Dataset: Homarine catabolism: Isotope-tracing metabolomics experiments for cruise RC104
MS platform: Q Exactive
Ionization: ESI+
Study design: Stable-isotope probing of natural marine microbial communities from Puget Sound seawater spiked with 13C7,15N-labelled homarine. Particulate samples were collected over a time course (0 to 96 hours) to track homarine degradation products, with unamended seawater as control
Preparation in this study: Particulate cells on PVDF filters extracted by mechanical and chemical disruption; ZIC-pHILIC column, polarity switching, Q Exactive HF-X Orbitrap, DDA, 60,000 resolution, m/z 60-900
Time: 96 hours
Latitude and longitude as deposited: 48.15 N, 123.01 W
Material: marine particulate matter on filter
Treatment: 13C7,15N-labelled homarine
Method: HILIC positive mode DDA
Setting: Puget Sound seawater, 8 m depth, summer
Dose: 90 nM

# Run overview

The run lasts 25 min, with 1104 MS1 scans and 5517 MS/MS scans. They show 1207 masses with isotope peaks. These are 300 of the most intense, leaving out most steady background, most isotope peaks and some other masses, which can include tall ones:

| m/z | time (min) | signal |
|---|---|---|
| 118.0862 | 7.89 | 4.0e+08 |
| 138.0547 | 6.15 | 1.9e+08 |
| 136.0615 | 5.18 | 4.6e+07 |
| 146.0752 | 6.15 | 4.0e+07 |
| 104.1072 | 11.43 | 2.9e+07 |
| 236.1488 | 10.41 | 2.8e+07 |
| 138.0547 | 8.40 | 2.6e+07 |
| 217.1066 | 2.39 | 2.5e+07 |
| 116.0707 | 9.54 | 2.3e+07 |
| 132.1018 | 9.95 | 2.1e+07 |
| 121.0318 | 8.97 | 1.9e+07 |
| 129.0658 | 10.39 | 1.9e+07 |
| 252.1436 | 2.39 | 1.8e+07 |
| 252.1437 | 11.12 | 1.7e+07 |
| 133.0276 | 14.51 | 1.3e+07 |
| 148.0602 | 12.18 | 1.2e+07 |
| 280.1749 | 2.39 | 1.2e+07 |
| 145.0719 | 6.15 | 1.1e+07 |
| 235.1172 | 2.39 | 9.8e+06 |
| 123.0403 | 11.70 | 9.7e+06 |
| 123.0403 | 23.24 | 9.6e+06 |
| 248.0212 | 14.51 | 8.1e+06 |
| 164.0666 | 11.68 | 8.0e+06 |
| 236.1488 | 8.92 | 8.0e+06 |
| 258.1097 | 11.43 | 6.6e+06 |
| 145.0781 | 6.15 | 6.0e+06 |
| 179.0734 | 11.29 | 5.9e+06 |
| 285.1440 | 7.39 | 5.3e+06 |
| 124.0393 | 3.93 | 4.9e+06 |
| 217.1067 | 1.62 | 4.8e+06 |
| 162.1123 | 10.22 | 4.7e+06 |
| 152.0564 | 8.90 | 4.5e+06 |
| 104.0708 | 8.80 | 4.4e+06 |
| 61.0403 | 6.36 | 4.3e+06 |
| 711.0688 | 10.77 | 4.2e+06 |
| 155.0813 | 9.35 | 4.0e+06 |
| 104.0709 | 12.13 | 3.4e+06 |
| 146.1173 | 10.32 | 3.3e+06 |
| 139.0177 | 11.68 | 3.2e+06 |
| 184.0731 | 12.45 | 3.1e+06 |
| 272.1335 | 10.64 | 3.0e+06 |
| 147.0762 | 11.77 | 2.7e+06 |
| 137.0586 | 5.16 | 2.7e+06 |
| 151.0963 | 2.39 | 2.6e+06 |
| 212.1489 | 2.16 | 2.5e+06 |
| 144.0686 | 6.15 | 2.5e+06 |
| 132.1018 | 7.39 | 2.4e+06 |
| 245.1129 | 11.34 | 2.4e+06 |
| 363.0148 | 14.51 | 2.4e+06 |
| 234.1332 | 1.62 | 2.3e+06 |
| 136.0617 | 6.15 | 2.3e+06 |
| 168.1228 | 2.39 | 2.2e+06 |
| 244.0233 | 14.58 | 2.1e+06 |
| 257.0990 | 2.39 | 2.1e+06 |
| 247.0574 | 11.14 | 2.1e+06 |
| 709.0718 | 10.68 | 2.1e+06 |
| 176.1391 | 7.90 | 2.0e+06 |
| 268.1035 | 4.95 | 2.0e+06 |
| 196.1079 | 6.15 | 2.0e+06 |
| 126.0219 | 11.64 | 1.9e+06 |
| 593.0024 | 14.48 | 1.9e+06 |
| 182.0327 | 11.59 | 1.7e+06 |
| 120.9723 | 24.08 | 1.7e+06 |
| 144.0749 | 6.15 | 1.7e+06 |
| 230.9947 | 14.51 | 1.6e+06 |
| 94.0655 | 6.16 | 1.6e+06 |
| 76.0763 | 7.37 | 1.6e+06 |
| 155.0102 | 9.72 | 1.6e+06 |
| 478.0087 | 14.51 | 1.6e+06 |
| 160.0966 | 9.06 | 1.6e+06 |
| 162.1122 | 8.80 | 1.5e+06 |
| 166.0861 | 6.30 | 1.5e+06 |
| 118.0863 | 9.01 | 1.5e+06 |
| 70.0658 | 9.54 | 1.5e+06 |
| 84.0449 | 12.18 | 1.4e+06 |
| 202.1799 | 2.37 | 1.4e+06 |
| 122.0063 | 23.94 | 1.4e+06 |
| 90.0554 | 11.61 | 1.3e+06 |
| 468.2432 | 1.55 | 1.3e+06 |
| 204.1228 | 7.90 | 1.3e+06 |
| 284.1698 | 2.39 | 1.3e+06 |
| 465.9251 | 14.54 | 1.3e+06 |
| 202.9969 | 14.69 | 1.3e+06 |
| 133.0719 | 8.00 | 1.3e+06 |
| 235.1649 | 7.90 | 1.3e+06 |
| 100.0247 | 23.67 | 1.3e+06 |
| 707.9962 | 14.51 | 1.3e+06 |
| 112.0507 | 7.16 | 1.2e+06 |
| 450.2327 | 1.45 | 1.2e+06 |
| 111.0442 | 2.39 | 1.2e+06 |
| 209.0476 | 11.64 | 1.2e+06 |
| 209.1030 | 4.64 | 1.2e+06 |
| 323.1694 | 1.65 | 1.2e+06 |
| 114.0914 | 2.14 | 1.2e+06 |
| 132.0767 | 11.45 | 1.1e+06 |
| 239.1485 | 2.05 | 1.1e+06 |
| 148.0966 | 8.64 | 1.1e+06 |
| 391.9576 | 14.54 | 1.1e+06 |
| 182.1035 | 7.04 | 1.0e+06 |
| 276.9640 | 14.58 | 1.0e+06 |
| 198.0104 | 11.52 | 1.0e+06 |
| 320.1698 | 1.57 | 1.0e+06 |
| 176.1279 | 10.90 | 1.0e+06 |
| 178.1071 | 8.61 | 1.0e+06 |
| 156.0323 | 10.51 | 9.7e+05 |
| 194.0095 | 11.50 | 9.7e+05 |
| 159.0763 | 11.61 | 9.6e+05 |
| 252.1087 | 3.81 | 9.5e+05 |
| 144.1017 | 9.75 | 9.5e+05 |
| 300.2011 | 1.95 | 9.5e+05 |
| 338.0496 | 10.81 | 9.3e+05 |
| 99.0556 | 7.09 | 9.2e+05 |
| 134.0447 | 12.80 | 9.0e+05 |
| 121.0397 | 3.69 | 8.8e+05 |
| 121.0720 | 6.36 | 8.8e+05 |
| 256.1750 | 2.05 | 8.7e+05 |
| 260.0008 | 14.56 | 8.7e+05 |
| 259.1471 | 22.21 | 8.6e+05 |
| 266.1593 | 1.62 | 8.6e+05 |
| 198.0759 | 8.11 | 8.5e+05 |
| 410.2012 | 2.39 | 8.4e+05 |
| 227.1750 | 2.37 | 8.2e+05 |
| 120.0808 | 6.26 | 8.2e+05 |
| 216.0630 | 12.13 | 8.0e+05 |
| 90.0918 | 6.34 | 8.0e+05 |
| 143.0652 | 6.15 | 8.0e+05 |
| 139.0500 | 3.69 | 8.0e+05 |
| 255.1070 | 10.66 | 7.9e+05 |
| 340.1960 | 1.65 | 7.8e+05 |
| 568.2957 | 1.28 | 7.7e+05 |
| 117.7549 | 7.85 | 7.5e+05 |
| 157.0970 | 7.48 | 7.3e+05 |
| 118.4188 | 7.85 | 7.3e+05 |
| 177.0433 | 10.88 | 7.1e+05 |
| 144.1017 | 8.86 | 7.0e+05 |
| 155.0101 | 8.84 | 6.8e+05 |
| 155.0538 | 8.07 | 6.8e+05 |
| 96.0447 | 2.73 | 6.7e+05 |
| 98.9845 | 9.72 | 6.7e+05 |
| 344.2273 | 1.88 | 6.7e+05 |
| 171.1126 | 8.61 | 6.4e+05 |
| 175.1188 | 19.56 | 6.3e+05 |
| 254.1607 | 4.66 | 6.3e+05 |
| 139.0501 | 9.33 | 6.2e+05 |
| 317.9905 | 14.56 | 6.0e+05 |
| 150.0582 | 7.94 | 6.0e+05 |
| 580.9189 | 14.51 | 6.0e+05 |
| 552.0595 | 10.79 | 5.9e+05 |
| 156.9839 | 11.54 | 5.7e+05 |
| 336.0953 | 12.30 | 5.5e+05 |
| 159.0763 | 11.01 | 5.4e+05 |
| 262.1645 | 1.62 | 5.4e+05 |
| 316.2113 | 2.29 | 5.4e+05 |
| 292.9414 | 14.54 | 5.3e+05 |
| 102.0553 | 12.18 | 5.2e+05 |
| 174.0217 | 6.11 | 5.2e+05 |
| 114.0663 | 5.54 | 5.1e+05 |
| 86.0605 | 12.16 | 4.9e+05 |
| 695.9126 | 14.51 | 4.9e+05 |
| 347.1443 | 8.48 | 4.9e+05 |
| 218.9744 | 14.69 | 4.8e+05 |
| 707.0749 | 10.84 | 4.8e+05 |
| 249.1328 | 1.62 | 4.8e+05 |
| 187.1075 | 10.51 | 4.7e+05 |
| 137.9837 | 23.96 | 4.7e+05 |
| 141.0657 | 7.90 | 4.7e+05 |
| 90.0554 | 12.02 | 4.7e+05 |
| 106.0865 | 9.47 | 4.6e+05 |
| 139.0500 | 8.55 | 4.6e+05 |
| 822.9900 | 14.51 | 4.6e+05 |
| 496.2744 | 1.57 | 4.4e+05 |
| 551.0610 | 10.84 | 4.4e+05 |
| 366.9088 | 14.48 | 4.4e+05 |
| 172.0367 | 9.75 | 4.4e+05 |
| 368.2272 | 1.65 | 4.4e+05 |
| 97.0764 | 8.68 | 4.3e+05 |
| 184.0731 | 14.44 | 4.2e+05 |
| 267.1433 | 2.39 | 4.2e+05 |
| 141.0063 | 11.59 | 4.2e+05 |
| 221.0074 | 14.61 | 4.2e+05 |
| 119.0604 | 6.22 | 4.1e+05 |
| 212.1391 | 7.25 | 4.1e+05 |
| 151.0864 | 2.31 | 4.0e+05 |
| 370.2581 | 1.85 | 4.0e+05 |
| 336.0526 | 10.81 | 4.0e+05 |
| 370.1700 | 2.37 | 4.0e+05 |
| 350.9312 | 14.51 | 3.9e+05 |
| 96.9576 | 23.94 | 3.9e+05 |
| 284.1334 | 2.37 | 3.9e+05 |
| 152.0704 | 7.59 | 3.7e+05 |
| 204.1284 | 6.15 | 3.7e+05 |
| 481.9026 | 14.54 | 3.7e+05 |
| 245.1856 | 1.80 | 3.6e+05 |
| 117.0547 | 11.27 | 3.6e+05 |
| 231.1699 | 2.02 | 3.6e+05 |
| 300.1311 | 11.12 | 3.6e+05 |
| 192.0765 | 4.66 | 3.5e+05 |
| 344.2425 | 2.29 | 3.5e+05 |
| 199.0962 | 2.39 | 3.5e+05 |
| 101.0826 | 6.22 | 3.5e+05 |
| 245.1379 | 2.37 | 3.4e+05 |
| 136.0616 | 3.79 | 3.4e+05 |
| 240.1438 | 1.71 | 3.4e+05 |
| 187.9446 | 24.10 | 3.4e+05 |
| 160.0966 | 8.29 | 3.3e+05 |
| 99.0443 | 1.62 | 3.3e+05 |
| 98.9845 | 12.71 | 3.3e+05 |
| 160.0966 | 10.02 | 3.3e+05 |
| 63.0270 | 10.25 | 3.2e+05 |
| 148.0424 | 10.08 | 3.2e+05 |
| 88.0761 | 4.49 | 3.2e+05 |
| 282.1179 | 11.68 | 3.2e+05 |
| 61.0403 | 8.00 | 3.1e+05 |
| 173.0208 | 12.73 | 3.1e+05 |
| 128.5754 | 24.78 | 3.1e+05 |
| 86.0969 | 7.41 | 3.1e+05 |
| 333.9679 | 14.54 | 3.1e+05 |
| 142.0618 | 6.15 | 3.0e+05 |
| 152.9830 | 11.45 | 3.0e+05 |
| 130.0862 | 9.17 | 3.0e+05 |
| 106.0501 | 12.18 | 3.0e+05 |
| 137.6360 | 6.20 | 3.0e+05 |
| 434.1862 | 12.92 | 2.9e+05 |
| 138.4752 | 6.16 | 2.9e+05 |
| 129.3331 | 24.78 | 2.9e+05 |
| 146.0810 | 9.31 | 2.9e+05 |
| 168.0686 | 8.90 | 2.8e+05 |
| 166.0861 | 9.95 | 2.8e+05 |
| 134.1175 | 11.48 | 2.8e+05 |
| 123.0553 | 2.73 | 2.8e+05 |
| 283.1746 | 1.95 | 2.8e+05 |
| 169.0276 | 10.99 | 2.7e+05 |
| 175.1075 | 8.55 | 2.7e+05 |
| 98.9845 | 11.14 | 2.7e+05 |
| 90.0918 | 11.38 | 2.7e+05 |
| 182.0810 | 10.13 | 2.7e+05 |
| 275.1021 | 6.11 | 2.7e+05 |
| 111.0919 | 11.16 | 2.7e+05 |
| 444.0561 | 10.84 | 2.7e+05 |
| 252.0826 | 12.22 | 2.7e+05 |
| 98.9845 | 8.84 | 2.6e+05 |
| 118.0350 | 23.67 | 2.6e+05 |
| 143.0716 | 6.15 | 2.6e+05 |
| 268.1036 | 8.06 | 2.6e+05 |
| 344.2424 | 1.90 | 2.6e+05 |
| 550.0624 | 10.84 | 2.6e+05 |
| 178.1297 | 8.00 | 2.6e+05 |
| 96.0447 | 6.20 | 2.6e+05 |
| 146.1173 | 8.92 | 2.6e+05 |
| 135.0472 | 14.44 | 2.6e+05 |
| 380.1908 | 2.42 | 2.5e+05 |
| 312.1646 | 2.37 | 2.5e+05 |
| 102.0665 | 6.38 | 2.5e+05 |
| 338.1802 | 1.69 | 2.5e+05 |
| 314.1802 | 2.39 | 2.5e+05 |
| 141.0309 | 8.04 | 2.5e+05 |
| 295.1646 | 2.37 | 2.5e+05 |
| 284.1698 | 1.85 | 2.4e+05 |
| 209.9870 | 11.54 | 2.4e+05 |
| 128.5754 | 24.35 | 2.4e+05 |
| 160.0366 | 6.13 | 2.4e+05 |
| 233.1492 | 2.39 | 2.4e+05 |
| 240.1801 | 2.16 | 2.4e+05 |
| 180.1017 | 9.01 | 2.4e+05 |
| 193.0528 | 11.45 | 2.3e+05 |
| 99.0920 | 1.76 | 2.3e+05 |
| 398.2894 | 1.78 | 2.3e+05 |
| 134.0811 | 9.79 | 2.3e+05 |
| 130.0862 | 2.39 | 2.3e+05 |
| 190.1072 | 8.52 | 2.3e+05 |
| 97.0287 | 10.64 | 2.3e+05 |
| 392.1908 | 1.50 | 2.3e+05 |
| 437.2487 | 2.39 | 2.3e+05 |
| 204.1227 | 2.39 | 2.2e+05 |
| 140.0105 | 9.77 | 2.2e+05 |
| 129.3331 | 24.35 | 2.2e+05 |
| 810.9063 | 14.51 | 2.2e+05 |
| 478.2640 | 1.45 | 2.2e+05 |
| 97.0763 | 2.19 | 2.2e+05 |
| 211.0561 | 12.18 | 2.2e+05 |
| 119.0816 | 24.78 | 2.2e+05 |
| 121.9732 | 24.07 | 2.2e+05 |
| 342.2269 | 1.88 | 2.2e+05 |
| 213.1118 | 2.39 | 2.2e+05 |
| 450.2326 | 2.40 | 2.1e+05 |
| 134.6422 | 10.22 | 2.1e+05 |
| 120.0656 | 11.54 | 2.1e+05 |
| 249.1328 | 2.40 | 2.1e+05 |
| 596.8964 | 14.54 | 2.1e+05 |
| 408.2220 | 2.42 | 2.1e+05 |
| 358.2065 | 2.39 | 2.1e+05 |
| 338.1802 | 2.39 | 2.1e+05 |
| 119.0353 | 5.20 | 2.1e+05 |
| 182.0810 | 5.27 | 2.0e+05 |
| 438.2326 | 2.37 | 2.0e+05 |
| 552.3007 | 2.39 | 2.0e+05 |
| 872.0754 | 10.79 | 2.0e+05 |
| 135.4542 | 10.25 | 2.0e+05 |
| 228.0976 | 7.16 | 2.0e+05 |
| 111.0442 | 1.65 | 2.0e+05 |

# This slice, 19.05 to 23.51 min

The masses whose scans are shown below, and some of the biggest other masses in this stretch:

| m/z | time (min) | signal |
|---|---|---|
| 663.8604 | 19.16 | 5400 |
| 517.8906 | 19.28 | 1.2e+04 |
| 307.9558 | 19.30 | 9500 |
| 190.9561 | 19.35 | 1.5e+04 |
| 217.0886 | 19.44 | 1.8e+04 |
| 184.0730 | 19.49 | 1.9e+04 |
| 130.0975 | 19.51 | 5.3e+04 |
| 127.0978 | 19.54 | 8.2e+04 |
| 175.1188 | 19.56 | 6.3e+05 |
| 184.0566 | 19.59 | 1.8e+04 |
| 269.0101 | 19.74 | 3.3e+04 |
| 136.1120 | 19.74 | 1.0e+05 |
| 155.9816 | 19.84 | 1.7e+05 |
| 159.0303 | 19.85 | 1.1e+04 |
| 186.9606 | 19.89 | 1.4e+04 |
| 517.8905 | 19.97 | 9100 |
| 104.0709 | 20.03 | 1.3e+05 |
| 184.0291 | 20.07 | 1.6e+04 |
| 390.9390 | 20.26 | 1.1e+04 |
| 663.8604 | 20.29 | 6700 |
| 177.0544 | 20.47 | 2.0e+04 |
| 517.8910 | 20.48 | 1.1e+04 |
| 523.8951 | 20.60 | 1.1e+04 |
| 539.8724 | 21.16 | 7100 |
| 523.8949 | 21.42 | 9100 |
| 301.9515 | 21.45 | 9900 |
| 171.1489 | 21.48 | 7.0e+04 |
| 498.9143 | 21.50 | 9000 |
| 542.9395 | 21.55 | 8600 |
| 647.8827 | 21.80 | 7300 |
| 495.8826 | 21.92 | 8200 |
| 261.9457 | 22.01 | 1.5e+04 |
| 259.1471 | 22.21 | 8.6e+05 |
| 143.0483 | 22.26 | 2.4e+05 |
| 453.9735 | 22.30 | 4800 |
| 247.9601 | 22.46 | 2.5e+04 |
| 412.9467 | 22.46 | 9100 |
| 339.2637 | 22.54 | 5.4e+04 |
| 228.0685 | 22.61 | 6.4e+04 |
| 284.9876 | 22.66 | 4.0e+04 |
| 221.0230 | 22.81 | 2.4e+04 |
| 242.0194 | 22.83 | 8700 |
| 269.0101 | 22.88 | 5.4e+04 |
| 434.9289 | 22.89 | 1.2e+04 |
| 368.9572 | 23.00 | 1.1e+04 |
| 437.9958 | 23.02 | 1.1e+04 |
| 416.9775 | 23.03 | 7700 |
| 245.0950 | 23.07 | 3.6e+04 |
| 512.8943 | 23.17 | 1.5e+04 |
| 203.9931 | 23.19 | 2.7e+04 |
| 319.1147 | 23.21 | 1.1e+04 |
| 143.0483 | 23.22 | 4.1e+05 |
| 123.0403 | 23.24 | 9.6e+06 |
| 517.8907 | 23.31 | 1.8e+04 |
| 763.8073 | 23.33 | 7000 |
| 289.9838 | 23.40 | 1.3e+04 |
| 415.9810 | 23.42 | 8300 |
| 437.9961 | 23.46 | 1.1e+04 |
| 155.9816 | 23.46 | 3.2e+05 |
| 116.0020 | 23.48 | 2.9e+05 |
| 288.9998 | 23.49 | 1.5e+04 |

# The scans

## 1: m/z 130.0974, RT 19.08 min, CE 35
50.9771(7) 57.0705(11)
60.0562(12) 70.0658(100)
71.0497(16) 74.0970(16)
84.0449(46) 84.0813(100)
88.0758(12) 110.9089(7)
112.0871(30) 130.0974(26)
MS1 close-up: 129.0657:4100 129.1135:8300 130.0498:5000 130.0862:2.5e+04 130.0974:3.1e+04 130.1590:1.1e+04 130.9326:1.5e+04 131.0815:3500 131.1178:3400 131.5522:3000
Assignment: C5H12N3O+; most likely C5H11N3O as [M+H]+. No structure assigned. Estimated probability 0.76. The spectrum may be mixed.
Possible structures (probability):
- 4-guanidinobutanal, N=C(N)NCCCC=O as [M+H]+ (0.27)
- 1-(diaminomethylidene)pyrrolidin-1-ium-2-ol, NC(N)=[N+]1CCCC1O as [M+H]+ (0.04)
- something else (0.69)
Fragment ions:
- 57.0705 C4H9+ (CH3N3O lost)
- 70.0658 C4H8N+ (CH4N2O lost)
- 71.0497 C4H7O+ (CH5N3 lost)
- 74.0970 C4H12N+ (CN2O lost)
- 84.0449 C4H6NO+ (CH6N2 lost)
- 88.0758 C4H10NO+ (CH2N2 lost)
- 112.0871 C5H10N3+ (H2O lost)
- 130.0974 precursor

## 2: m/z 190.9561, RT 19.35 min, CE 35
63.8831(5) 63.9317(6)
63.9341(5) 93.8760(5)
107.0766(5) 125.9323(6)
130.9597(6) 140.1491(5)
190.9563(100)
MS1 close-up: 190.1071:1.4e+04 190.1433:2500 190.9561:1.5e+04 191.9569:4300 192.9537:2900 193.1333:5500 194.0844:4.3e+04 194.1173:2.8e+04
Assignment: Reads as inorganic or metal-containing ion. Estimated probability 0.65.

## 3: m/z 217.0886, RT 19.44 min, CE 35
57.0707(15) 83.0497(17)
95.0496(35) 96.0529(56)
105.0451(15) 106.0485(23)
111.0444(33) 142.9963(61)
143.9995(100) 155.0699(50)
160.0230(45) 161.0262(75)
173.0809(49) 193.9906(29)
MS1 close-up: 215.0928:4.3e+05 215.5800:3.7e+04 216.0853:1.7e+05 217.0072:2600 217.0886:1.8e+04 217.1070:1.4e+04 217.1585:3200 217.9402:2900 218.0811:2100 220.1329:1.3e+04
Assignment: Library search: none. No formula scored well. Mass differences fit C4H8 to 161.0262. By mass alone: 111.0444 C6H7O2+, 95.0496 C6H7O+, 83.0497 C5H7O+. The spectrum may be mixed.

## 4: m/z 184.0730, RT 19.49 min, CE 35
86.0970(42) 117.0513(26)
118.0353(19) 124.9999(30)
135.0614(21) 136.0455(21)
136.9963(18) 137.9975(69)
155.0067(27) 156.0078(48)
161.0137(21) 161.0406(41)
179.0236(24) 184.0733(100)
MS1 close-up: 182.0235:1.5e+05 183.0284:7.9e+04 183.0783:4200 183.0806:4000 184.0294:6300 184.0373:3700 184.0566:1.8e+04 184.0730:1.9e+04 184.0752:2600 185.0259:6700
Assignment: Best ion formula, uncertain: C5H15NO4P+. This spectrum alone may not be enough to confirm it. Much of the strong signal is not assigned to this ion. The spectrum may be mixed.

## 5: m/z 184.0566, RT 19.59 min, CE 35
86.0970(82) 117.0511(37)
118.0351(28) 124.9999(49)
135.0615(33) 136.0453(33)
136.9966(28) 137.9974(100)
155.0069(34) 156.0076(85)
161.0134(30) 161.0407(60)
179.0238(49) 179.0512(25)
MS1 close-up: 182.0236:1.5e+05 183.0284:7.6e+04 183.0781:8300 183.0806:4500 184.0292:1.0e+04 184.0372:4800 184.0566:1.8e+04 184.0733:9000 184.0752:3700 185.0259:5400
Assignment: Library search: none. No formula scored well. The spectrum may be mixed.

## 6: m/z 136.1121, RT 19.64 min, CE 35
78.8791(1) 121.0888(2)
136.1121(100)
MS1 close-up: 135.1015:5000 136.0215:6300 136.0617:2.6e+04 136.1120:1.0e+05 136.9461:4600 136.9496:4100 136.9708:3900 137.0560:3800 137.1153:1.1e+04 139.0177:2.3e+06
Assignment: Ion formula C9H14N+; adduct and structure open. A better scan would help confirm this. Estimated probability 0.98.
Fragment ions:
- 121.0888 C8H11N+•
- 136.1121 precursor

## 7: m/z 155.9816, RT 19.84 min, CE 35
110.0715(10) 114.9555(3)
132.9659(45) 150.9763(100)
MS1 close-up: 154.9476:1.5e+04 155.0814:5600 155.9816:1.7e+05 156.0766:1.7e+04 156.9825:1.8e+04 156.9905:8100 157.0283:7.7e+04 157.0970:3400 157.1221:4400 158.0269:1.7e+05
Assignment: Reads as inorganic or metal-containing ion. Estimated probability 0.80.

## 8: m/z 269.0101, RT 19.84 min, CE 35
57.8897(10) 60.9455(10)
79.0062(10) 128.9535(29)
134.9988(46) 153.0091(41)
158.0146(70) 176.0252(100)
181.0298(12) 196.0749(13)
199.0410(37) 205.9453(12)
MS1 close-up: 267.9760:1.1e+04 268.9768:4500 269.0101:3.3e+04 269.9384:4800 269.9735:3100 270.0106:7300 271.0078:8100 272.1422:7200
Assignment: Reads as metal adduct ion. Estimated probability 0.51.

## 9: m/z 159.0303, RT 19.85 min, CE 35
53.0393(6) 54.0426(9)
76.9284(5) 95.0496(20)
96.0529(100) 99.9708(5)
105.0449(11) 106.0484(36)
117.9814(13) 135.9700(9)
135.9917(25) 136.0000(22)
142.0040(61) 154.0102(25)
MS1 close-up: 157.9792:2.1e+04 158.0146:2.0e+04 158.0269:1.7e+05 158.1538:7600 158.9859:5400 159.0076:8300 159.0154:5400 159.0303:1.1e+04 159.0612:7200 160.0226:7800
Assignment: Ion formula C6H8NO2S+; adduct and structure open. The selected precursor is its M+1 isotope peak. The spectrum may be mixed.

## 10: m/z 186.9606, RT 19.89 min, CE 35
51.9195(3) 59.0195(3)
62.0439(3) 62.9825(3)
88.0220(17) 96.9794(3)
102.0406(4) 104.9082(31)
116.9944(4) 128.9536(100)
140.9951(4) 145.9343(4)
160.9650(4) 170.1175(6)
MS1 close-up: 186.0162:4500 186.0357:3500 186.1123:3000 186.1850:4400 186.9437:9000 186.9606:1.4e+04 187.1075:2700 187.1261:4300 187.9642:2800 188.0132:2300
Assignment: Reads as inorganic or metal-containing ion. Estimated probability 0.80. The spectrum may be mixed.

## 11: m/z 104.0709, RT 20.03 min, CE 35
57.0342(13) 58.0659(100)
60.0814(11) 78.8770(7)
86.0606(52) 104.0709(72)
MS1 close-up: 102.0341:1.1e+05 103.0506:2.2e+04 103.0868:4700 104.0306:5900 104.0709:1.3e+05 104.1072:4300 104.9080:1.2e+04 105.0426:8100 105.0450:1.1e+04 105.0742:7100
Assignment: [M+H]+ of C4H9NO2; a weak lead is 3-aminoisobutanoic acid, CC(CN)C(=O)O or something close to it. Estimated probability 0.58.
Possible structures for C4H9NO2 [M+H]+ (probability):
- 3-aminoisobutanoic acid, CC(CN)C(=O)O (0.36)
- something else (0.64)
Fragment ions:
- 57.0342 C3H5O+ (CH5NO lost)
- 58.0659 C3H8N+ (CH2O2 lost)
- 60.0814 C3H10N+ (CO2 lost)
- 86.0606 C4H8NO+ (H2O lost)
- 104.0709 precursor

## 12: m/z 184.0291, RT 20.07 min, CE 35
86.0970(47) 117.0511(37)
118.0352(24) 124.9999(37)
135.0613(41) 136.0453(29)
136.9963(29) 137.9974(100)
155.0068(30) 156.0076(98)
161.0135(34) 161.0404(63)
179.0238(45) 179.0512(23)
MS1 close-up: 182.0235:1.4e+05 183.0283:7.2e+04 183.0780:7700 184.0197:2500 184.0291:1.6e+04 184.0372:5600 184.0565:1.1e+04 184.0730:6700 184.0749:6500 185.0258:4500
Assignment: Reads as iron adduct ion (FeC6H12N2O+). Estimated probability 0.80. The spectrum may be mixed.

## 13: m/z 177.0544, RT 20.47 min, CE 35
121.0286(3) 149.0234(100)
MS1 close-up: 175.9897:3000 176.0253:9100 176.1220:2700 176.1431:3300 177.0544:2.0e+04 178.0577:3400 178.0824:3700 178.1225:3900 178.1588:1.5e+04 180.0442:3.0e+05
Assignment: Ion formula C10H9O3+; adduct and structure open. Estimated probability 0.97.
Possible structures (probability):
- spiro[1,3-benzodioxine-2,1'-cyclopropane]-4-one, O=C1OC2(CC2)Oc2ccccc21 as [M+H]+ (0.08)
- 2,3-dihydrofuro[2,3-h][1,4]benzodioxine, c1cc2c3c(ccc2o1)OCCO3 as [M+H]+ (0.06)
- 4-(1,3-dioxol-2-yl)benzaldehyde, O=Cc1ccc(C2OC=CO2)cc1 as [M+H]+ (0.04)
- 4-oxo-2,3-dihydrochromene-7-carbaldehyde, O=Cc1ccc2c(c1)OCCC2=O as [M+H]+ (0.04)
- Monoethyl phthalate, CCOC(=O)c1ccccc1C(=O)O as [M+H-H2O]+ (0.03)
- something else (0.75)
Fragment ions:
- 149.0234 C8H5O3+ (C2H4 lost)

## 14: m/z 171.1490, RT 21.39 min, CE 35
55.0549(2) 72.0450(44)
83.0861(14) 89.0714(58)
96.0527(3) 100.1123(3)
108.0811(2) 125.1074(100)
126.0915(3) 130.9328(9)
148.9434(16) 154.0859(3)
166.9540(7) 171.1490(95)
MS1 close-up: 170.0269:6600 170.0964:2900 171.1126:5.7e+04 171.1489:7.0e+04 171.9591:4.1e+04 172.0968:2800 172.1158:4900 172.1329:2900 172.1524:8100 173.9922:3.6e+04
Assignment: C9H19N2O+; most likely C9H18N2O as [M+H]+. No structure assigned. Estimated probability 0.80.
Fragment ions:
- 72.0450 C3H6NO+ (C6H13N lost)
- 83.0861 C6H11+ (C3H8N2O lost)
- 89.0714 C3H9N2O+ (C6H10 lost)
- 125.1074 C7H13N2+ (C2H6O lost)
- 171.1490 precursor

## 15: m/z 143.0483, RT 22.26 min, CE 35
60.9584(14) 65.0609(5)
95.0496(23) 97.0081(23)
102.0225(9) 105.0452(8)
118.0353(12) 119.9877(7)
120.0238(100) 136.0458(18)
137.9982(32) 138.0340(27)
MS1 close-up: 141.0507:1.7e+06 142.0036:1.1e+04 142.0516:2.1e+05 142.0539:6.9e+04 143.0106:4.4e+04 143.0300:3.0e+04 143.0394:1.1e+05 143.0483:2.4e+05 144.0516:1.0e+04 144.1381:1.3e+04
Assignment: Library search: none. No formula scored well. By mass alone: 95.0496 C6H7O+.

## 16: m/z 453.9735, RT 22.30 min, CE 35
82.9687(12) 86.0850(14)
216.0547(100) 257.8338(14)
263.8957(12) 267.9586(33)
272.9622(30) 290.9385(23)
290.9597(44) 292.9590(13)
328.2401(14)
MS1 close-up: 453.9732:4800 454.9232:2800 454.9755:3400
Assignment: Reads as inorganic or metal-containing ion. Estimated probability 0.65.

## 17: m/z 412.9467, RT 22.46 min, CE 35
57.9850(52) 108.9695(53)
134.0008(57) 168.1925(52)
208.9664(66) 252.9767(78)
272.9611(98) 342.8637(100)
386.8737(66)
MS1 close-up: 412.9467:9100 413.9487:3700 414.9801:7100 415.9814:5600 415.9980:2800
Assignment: Reads as inorganic or metal-containing ion. Estimated probability 0.65.

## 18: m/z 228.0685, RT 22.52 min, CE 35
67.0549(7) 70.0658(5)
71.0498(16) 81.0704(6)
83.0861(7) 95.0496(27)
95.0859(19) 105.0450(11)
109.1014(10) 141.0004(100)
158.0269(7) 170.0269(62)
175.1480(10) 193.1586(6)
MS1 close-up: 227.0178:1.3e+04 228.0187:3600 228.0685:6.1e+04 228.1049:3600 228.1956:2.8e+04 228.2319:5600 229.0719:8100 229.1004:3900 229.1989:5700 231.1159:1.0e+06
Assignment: C10H14NO3S+; most likely C10H13NO3S as [M+H]+. No structure assigned. Estimated probability 0.94. Likely class: Benzene and substituted derivatives.
Possible structures for C10H13NO3S [M+H]+ (probability):
- N-(3-oxobutyl)benzenesulfonamide, CC(=O)CCNS(=O)(=O)c1ccccc1 (0.16)
- something else (0.84)
Fragment ions:
- 67.0549 C5H7+
- 70.0658 C4H8N+
- 71.0498 C4H7O+
- 81.0704 C6H9+
- 83.0861 C6H11+
- 95.0496 C6H7O+
- 95.0859 C7H11+
- 109.1014 C8H13+
- 141.0004 C6H5O2S+ (C4H9NO lost)
- 158.0269 C6H8NO2S+ (C4H6O lost)
- 170.0269 C7H8NO2S+ (C3H6O lost)

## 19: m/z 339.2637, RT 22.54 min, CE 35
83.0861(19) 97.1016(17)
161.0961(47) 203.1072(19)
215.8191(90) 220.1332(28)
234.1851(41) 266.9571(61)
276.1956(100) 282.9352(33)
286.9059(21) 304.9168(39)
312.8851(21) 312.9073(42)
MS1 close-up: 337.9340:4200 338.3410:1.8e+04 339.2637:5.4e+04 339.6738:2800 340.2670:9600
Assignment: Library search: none. No formula scored well. By mass alone: 97.1016 C7H13+, 83.0861 C6H11+.

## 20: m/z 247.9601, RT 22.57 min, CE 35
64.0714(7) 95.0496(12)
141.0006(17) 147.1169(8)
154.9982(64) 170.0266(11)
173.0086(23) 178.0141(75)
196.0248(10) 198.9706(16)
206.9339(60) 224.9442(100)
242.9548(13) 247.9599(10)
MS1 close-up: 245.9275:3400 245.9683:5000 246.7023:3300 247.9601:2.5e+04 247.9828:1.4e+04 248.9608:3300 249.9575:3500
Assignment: Reads as inorganic or metal-containing ion. A better scan would help confirm this. Estimated probability 0.78.

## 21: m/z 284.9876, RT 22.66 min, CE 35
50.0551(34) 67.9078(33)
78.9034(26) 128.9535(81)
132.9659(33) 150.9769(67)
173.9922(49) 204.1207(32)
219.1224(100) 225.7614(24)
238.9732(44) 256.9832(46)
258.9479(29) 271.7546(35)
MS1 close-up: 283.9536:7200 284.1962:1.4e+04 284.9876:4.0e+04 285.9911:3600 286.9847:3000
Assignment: Reads as inorganic or metal-containing ion. Estimated probability 0.65.

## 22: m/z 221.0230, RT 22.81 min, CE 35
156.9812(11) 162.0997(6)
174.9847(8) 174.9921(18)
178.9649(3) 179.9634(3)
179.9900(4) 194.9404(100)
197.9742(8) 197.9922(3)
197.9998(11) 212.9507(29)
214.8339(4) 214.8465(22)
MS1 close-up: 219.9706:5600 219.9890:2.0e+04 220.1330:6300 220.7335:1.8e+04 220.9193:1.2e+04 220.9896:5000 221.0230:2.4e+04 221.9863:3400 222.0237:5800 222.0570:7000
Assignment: Reads as inorganic or metal-containing ion. Estimated probability 0.80. The spectrum may be mixed.

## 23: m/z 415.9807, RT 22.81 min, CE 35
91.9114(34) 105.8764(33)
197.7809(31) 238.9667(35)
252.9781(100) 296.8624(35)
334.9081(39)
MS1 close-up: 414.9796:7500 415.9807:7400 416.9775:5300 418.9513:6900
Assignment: Reads as inorganic or metal-containing ion. Estimated probability 0.65.

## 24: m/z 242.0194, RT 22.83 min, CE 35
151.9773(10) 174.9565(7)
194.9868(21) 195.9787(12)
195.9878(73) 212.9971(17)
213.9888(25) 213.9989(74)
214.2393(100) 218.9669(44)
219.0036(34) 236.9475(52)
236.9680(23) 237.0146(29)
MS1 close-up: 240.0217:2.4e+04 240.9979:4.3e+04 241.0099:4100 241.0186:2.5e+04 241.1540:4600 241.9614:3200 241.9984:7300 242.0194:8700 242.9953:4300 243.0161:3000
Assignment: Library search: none. No formula scored well. The spectrum may be mixed.

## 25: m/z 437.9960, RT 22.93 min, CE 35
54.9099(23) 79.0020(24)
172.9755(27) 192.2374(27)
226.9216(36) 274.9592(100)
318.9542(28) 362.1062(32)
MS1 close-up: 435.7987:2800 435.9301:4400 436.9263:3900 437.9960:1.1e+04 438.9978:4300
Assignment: Reads as inorganic or metal-containing ion. Estimated probability 0.65.

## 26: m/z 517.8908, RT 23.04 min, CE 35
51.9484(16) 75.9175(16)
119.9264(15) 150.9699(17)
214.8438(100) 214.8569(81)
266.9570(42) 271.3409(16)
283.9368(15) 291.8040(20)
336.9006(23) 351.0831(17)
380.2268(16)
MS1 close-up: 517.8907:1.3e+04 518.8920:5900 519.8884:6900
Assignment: Reads as inorganic or metal-containing ion. Estimated probability 0.65.

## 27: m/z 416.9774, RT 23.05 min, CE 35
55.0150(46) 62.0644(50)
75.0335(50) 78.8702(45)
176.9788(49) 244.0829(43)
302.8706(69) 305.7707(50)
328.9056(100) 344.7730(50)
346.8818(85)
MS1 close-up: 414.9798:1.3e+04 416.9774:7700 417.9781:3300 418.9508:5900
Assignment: Reads as inorganic or metal-containing ion. Estimated probability 0.65.

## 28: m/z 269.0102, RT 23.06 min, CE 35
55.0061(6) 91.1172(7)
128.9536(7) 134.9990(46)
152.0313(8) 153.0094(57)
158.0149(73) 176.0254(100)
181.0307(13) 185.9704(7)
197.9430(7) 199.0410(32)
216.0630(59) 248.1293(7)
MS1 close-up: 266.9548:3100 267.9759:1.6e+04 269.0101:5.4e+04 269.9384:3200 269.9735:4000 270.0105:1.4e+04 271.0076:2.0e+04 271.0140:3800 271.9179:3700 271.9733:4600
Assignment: Reads as metal adduct ion. Estimated probability 0.51.

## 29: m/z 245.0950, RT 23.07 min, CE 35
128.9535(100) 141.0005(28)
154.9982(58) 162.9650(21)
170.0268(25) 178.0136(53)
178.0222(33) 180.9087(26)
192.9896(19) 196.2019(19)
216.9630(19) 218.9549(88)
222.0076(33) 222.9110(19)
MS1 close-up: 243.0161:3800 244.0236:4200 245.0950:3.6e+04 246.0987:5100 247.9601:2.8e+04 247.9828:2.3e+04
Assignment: Ion formula C10H17N2O3S+; adduct and structure open. Another ion of the same compound would help confirm this. Much of the strong signal is not assigned to this ion.

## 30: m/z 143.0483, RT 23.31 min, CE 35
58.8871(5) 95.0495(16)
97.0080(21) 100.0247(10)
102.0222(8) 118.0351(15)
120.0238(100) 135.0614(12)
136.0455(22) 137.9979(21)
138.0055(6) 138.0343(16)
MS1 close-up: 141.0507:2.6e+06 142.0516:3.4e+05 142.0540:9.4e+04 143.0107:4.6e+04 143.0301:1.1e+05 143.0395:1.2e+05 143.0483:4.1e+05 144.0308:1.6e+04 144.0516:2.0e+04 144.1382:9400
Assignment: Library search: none. No formula scored well. Mass differences fit C2H6O to 97.0080. By mass alone: 95.0495 C6H7O+.

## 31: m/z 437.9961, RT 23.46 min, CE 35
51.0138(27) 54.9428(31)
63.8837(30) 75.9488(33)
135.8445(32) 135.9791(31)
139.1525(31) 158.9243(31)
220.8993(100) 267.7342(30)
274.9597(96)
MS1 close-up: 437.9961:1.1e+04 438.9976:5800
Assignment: Reads as inorganic or metal-containing ion. Estimated probability 0.65.

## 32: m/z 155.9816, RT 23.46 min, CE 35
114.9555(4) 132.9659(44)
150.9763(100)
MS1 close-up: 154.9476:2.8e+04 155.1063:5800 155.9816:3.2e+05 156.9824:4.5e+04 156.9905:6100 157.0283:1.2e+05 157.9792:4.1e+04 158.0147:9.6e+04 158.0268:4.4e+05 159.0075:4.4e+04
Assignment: Reads as inorganic or metal-containing ion. Estimated probability 0.80.

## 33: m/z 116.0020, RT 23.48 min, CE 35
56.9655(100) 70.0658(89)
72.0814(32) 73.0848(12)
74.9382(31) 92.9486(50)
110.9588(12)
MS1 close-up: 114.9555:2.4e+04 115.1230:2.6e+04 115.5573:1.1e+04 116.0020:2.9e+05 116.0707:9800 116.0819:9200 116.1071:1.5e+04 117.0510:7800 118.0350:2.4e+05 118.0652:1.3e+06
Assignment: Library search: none. No formula scored well.

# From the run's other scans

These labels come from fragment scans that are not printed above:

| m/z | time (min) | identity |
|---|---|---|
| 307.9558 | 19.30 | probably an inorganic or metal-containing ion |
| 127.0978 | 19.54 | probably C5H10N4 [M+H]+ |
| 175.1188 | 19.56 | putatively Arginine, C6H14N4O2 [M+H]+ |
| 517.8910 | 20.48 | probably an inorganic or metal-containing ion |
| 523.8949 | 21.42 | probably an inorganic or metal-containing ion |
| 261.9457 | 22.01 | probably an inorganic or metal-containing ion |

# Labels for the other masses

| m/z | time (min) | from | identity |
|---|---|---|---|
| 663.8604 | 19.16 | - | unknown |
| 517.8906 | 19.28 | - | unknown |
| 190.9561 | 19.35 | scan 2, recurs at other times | probably an inorganic or metal-containing ion (perhaps background, or a peak's tail) |
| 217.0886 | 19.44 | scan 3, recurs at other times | unknown (perhaps background, or a peak's tail) |
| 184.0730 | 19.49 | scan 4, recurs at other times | tentatively C5H15NO4P+ (the spectrum may be mixed) (perhaps background, or a peak's tail) |
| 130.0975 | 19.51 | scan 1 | probably C5H11N3O [M+H]+ (the spectrum may be mixed) |
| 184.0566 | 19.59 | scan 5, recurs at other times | unknown (perhaps background, or a peak's tail) |
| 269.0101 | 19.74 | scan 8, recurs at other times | probably a metal adduct ion (perhaps background, or a peak's tail) |
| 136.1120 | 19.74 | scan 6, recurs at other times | probably C9H14N+ (perhaps background, or a peak's tail) |
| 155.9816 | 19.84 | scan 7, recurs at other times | probably an inorganic or metal-containing ion (perhaps background, or a peak's tail) |
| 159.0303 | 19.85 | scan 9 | perhaps an isotope peak of C6H8NO2S+ |
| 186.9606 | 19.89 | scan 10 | probably an inorganic or metal-containing ion |
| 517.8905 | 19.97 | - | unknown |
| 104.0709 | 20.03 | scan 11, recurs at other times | tentatively 3-aminoisobutanoic acid or an isomer, C4H9NO2 [M+H]+ (perhaps background, or a peak's tail) |
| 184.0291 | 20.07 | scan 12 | probably an iron adduct ion |
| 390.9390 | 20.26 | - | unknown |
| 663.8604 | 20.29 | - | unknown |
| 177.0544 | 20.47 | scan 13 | C10H9O3+ |
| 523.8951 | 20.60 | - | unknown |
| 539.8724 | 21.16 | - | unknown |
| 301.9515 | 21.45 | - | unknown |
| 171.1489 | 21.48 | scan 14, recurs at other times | probably C9H18N2O [M+H]+ (perhaps background, or a peak's tail) |
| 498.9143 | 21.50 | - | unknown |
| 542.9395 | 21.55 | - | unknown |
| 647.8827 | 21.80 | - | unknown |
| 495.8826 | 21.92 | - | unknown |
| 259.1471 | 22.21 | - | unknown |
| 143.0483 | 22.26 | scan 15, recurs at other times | unknown (perhaps background, or a peak's tail) |
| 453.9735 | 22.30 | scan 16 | probably an inorganic or metal-containing ion |
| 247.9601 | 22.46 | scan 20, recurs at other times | probably an inorganic or metal-containing ion (perhaps background, or a peak's tail) |
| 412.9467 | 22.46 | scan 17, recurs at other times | probably an inorganic or metal-containing ion (perhaps background, or a peak's tail) |
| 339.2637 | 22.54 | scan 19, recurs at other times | unknown (perhaps background, or a peak's tail) |
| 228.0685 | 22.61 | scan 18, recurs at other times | probably C10H13NO3S [M+H]+ (perhaps background, or a peak's tail) |
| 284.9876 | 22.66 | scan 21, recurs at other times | probably an inorganic or metal-containing ion (perhaps background, or a peak's tail) |
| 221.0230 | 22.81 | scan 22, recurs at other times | probably an inorganic or metal-containing ion (perhaps background, or a peak's tail) |
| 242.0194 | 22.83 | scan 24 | unknown |
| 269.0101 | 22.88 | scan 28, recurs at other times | probably a metal adduct ion (perhaps background, or a peak's tail) |
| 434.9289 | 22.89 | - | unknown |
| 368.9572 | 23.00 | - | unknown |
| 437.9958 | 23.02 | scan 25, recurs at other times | probably an inorganic or metal-containing ion (perhaps background, or a peak's tail) |
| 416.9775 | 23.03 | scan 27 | probably an inorganic or metal-containing ion |
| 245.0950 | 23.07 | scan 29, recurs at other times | probably C10H17N2O3S+ (the spectrum may be mixed) (perhaps background, or a peak's tail) |
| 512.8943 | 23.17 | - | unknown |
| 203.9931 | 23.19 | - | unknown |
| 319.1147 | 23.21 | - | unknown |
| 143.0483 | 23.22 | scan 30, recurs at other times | unknown (perhaps background, or a peak's tail) |
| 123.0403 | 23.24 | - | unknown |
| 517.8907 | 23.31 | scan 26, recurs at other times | probably an inorganic or metal-containing ion (perhaps background, or a peak's tail) |
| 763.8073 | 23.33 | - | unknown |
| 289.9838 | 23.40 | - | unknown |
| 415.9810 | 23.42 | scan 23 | probably an inorganic or metal-containing ion |
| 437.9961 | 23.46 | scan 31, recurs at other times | probably an inorganic or metal-containing ion (perhaps background, or a peak's tail) |
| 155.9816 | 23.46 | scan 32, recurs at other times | probably an inorganic or metal-containing ion (perhaps background, or a peak's tail) |
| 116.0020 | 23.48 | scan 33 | unknown |
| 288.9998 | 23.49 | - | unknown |